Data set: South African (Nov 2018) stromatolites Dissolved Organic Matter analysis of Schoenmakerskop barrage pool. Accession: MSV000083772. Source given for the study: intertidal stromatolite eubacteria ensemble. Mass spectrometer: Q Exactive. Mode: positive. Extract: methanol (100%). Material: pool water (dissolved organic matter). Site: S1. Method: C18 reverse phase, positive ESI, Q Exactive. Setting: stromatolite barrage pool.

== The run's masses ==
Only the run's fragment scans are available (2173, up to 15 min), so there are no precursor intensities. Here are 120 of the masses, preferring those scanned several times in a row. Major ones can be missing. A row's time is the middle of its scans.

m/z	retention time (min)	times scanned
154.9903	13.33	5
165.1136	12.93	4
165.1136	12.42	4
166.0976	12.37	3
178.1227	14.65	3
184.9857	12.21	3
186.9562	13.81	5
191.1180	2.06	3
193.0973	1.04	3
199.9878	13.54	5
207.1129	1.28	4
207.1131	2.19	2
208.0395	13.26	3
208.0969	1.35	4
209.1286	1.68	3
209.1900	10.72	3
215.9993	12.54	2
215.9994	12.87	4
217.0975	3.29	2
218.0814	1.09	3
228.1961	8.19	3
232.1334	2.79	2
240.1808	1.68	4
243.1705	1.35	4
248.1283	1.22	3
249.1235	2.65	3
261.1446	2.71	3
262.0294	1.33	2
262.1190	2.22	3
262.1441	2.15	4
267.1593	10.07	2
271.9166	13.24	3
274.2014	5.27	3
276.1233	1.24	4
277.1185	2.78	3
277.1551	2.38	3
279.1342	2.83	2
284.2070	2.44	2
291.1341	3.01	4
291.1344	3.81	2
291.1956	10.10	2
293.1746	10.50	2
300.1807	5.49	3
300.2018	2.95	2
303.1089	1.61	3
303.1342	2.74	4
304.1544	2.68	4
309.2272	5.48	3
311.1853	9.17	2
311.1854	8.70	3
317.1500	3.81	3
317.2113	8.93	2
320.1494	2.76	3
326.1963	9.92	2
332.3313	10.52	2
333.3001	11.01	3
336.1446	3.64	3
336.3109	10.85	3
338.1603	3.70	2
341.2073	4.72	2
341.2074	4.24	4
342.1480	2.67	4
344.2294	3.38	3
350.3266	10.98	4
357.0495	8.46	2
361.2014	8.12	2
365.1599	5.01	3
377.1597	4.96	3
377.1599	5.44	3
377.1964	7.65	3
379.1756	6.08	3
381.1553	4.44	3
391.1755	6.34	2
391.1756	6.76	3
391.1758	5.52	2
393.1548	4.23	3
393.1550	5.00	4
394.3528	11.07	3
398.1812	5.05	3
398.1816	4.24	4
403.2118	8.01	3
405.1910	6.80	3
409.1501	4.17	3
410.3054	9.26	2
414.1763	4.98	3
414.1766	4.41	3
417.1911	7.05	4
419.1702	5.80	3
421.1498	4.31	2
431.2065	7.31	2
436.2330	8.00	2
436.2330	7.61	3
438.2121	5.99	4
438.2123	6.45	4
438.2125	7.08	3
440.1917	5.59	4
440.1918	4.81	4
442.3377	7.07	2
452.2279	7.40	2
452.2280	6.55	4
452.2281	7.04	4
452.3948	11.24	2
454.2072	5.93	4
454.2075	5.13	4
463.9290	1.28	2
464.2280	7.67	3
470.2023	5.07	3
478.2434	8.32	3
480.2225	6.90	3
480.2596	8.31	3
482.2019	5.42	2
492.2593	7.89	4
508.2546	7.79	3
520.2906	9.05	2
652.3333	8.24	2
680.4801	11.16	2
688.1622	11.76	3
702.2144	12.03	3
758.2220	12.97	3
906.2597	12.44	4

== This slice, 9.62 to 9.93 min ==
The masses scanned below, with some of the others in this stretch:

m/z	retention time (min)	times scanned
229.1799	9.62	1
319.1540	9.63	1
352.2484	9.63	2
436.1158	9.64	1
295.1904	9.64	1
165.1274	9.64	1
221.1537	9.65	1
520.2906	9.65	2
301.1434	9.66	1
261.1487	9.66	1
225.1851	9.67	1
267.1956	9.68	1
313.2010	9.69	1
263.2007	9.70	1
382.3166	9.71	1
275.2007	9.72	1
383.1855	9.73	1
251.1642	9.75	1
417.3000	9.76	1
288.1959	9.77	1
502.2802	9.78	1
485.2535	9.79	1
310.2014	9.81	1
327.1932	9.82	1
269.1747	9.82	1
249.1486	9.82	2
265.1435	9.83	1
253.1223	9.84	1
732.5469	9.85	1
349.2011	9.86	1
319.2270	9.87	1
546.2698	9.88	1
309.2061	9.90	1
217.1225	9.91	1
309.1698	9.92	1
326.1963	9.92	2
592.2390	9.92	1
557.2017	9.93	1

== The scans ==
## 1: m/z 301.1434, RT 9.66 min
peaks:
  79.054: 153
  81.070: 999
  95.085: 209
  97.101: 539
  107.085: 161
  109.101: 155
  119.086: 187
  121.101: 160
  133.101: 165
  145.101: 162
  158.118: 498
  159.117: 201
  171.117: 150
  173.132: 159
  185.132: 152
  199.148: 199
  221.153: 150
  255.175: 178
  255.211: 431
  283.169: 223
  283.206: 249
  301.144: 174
Fragment formulas: 97.101 C7H13+, 81.070 C6H9+. Ion formula probably C18H21O4+.

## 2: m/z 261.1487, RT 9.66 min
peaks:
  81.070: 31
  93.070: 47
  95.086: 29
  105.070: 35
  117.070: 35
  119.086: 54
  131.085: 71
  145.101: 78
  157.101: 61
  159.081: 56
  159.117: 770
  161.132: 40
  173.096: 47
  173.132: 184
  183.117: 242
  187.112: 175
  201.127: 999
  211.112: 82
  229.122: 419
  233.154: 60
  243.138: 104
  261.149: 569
Composition C16H21O3+; not identified further.

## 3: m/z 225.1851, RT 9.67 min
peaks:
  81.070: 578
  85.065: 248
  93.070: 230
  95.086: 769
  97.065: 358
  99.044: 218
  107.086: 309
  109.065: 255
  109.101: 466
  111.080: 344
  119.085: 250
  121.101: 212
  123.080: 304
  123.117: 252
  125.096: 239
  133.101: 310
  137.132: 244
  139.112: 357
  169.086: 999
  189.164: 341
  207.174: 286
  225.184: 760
Fragment formulas: 95.086 C7H11+, 81.070 C6H9+. Composition C14H25O2+; not identified further.

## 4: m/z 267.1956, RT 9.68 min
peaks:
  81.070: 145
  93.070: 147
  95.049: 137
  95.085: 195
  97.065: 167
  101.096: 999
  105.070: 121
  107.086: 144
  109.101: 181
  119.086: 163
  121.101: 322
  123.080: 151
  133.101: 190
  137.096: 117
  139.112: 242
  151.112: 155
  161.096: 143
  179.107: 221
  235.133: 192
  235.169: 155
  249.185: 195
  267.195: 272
Fragments: 139.112 C9H15O+, 121.101 C9H13+, 101.096 C6H13O+. Composition C16H27O3+; not identified further.

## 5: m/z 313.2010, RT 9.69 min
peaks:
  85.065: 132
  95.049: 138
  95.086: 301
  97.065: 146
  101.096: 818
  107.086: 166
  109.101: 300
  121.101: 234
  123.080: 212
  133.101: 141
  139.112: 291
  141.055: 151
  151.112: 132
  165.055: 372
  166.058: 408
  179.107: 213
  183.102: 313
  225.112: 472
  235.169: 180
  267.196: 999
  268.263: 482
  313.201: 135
C17H29O5+; most likely C17H28O5 as [M+H]+. No structure assigned.

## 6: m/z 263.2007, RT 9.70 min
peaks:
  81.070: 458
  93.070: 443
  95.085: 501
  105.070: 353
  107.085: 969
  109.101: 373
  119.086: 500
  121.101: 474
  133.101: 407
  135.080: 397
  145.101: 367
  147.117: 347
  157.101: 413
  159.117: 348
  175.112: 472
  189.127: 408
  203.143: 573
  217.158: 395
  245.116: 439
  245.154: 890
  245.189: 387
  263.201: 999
Peaks explained: 203.143 C14H19O+, 107.085 C8H11+. Composition C17H27O2+; not identified further.

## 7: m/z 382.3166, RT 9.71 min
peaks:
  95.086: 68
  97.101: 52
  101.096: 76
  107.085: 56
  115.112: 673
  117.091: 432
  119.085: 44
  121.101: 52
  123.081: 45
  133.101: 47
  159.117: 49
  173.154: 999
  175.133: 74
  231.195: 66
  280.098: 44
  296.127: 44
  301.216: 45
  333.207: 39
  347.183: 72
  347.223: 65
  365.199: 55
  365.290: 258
Assigned product ions: 365.290 C19H41O6+, 173.154 C10H21O2+, 117.091 C6H13O2+, 115.112 C7H15O+. C19H44NO6+; most likely C19H40O6 as [M+NH4]+. No structure assigned. Likely class: Organooxygen compounds.

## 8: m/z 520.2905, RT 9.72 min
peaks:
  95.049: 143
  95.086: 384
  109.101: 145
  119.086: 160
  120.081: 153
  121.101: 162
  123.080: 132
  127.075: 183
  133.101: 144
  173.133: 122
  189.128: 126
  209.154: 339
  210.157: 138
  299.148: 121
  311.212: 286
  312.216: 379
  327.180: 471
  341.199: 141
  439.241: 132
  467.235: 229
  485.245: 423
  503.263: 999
Assigned ions: 503.263 C28H39O8+, 327.180 C17H27O6+, 95.086 C7H11+. C28H42NO8+; most likely C28H38O8 as [M+NH4]+. No structure assigned.

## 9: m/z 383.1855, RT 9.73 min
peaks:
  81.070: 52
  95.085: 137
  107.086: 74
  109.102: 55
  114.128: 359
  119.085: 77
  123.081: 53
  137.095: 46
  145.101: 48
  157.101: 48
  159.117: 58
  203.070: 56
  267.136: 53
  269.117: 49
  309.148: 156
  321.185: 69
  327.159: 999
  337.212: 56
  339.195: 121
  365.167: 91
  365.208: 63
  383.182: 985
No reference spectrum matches. No formula scored well. Precursor loses CO2 to 339.195. By mass alone: 159.117 C12H15+, 119.085 C9H11+, 114.128 C7H16N+, 107.086 C8H11+, 95.085 C7H11+.

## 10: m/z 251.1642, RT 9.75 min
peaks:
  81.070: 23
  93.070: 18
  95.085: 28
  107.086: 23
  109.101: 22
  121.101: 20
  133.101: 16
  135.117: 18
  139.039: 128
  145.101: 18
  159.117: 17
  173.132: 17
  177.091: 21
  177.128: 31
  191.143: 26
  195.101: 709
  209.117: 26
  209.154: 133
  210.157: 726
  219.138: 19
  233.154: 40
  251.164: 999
Peaks explained: 209.154 C13H21O2+, 195.101 C11H15O3+, 139.039 C7H7O3+. C15H23O3+; most likely C15H22O3 as [M+H]+. No structure assigned.

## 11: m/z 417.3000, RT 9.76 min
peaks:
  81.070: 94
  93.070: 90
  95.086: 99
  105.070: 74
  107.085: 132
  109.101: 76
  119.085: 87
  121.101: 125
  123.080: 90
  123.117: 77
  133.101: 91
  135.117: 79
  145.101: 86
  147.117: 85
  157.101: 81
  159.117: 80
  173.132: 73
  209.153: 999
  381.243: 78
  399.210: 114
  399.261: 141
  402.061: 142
Fragment formulas: 209.153 C13H21O2+, 121.101 C9H13+, 107.085 C8H11+. Composition C26H41O4+; not identified further.

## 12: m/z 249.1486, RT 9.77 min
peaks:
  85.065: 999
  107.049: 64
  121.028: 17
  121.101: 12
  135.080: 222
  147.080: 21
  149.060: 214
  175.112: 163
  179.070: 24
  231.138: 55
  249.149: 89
Assigned ions: 135.080 C9H11O+, 85.065 C5H9O+. Composition C15H21O3+; not identified further.

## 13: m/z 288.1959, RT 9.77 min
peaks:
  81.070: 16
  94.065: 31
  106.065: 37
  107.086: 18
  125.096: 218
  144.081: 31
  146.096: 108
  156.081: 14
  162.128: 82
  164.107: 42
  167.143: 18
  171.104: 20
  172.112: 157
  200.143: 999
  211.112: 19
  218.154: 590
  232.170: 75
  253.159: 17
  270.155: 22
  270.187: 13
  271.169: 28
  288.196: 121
Assigned product ions: 218.154 C14H20NO+, 200.143 C14H18N+, 172.112 C12H14N+, 125.096 C8H13O+. Composition C18H26NO2+; not identified further.

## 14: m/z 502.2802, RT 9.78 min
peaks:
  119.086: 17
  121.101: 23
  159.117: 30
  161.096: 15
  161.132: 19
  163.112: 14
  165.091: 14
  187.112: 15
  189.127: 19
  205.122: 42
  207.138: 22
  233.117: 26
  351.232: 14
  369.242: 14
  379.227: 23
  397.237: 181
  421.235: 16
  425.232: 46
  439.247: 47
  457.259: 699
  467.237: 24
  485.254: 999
Fragment formulas: 485.254 C28H37O7+, 457.259 C27H37O6+, 439.247 C27H35O5+, 425.232 C26H33O5+, 397.237 C25H33O4+, 205.122 C13H17O2+. C28H40NO7+; most likely C28H36O7 as [M+NH4]+. No structure assigned.

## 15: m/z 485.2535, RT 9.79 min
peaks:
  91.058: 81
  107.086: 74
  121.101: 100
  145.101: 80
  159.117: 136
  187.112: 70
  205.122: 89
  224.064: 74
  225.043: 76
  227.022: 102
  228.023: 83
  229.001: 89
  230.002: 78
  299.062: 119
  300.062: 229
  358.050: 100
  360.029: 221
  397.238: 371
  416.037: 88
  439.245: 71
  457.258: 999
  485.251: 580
Comes out with scan 14, and the two masses fit one molecule, C28H36O7, as [M+NH4]+ there and [M+H]+ here. The ion is then C28H37O7+.

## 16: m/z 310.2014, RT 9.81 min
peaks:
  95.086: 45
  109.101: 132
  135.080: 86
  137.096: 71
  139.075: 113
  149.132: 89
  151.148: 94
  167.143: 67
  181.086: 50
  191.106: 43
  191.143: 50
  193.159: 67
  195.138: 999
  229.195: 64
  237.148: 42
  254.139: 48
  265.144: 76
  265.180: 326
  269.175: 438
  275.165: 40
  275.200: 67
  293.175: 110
Fragment formulas: 293.175 C17H25O4+, 269.175 C15H25O4+, 265.180 C16H25O3+, 195.138 C12H19O2+, 139.075 C8H11O2+, 109.101 C8H13+. Composition C17H28NO4+; not identified further.

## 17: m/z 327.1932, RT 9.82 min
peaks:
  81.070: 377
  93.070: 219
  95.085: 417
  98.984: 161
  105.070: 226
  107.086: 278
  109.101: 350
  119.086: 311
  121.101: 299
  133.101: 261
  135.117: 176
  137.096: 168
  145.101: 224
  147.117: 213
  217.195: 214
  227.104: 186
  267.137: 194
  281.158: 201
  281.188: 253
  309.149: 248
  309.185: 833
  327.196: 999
Peaks explained: 309.185 C21H25O2+, 109.101 C8H13+, 95.085 C7H11+, 81.070 C6H9+. Ion formula probably C21H27O3+.

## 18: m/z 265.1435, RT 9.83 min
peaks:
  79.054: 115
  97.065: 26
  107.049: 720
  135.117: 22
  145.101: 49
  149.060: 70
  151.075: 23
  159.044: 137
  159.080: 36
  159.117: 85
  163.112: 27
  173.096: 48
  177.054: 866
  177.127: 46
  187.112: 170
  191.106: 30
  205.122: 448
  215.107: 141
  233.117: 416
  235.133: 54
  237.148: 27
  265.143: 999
Fragments: 233.117 C14H17O3+, 215.107 C14H15O2+, 205.122 C13H17O2+, 187.112 C13H15O+, 177.054 C10H9O3+, 107.049 C7H7O+. Composition C15H21O4+; not identified further.

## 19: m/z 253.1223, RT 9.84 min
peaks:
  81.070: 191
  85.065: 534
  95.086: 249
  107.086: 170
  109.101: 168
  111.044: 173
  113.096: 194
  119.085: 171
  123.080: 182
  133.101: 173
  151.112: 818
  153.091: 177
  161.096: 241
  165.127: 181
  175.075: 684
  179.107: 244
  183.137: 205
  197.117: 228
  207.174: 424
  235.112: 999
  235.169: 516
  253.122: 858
Composition C17H17O2+; not identified further.

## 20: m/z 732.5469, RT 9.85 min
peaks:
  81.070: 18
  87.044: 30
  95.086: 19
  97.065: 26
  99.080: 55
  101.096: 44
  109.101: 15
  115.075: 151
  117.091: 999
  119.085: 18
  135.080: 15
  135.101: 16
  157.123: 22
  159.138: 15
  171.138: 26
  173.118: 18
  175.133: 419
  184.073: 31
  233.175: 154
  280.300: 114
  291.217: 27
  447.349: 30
Assigned ions: 233.175 C12H25O4+, 175.133 C9H19O3+, 117.091 C6H13O2+. [M+NH4]+ of C36H74O13; best candidate, uncertain: PPG (12), CC(O)COC(C)COC(C)COC(C)COC(C)COC(C)COC(C)COC(C)COC(C)COC(C)COC(C)COC(C)CO. Likely class: Organooxygen compounds.
Structure candidates for C36H74O13 [M+NH4]+, most likely first:
0.67 PPG (12), CC(O)COC(C)COC(C)COC(C)COC(C)COC(C)COC(C)COC(C)COC(C)COC(C)COC(C)COC(C)CO
0.05 OCCCOCCCOCCCOCCCOCCCOCCCOCCCOCCCOCCCOCCCOCCCOCCCO
0.28 other

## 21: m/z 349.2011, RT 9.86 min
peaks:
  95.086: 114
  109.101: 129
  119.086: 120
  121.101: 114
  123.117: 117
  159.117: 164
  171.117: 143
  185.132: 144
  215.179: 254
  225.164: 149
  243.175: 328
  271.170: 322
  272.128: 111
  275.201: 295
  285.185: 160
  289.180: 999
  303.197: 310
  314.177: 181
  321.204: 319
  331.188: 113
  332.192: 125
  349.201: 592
Assigned ions: 289.180 C18H25O3+, 275.201 C18H27O2+, 271.170 C18H23O2+, 243.175 C17H23O+, 215.179 C16H23+, 159.117 C12H15+. C20H29O5+; most likely C20H28O5 as [M+H]+. No structure assigned.

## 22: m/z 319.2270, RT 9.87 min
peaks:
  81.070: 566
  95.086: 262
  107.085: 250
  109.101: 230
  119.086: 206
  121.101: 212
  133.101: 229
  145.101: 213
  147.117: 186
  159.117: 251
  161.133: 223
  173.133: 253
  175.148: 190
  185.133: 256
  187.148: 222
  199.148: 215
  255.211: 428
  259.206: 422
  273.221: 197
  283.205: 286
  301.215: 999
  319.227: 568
Assigned ions: 301.215 C20H29O2+, 283.205 C20H27O+, 259.206 C18H27O+, 255.211 C19H27+, 95.086 C7H11+, 81.070 C6H9+. Composition C20H31O3+; not identified further.

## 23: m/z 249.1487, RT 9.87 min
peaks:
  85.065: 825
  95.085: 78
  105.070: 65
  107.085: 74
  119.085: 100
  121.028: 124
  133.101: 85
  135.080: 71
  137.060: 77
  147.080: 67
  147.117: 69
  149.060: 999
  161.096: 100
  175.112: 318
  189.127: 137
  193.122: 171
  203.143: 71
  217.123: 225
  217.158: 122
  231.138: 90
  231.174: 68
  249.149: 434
Peaks explained: 217.123 C14H17O2+, 175.112 C12H15O+, 149.060 C9H9O2+, 85.065 C5H9O+. Composition C15H21O3+; not identified further.

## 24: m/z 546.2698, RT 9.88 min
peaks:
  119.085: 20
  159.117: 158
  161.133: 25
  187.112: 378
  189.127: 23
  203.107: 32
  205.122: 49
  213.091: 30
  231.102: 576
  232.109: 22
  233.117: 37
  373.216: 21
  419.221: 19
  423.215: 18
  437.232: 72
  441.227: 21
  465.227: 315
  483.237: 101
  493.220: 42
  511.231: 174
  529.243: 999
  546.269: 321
Fragment formulas: 529.243 C29H37O9+, 231.102 C14H15O3+, 187.112 C13H15O+. C29H40NO9+; most likely C29H36O9 as [M+NH4]+. No structure assigned.

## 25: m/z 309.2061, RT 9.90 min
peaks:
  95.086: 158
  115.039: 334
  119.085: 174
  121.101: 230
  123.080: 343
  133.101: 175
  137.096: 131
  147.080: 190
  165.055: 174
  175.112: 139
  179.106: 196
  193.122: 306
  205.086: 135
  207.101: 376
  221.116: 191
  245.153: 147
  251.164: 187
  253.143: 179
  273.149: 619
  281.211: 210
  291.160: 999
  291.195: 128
Peaks explained: 207.101 C12H15O3+, 123.080 C8H11O+, 115.039 C5H7O3+. Ion formula probably C18H29O4+.

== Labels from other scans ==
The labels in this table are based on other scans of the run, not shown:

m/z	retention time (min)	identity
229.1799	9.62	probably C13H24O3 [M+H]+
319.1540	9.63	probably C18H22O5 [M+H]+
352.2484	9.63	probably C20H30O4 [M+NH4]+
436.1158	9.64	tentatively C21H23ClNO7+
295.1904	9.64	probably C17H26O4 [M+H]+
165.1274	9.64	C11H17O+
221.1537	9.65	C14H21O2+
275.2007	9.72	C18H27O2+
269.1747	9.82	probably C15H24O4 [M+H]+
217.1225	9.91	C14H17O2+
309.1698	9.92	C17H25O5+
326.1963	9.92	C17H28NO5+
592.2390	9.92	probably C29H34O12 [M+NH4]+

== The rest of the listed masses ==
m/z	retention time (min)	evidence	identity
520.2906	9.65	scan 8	probably C28H38O8 [M+NH4]+
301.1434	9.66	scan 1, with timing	probably [M+H-H2O]+ of the molecule that gives 319.1540 (C18H22O5)
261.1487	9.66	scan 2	C16H21O3+
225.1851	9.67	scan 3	C14H25O2+
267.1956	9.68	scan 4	C16H27O3+
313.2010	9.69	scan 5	probably C17H28O5 [M+H]+
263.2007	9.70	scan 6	C17H27O2+
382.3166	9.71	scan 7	probably C19H40O6 [M+NH4]+
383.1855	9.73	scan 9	unknown
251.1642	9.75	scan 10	probably C15H22O3 [M+H]+
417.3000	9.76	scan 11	C26H41O4+
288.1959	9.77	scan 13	C18H26NO2+
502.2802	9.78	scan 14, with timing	probably [M+NH4]+ of the molecule that gives 485.2535 (C28H36O7)
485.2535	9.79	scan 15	probably C28H36O7 [M+H]+
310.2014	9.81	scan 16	C17H28NO4+
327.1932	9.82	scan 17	tentatively C21H27O3+
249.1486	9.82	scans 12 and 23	C15H21O3+
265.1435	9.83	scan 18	C15H21O4+
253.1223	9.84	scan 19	probably C17H17O2+
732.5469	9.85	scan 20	tentatively PPG (12), C36H74O13 [M+NH4]+, usually a lab contaminant
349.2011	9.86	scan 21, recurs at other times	probably C20H28O5 [M+H]+ (perhaps background, or a peak's tail)
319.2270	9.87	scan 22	C20H31O3+
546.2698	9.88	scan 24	probably C29H36O9 [M+NH4]+
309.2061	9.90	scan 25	tentatively C18H29O4+
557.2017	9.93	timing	probably [M+H-H2O]+ of the molecule that gives 592.2390 (C29H34O12)

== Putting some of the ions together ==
- At 9.63 min, 2 masses probably come from one molecule, C18H22O5: 319.1540 [M+H]+ and 301.1434 [M+H-H2O]+.
- At 9.79 min, 2 masses probably come from one molecule, C28H36O7: 485.2535 [M+H]+ and 502.2802 [M+NH4]+.
- At 9.92 min, 2 masses probably come from one molecule, C29H34O12: 592.2390 [M+NH4]+ and 557.2017 [M+H-H2O]+.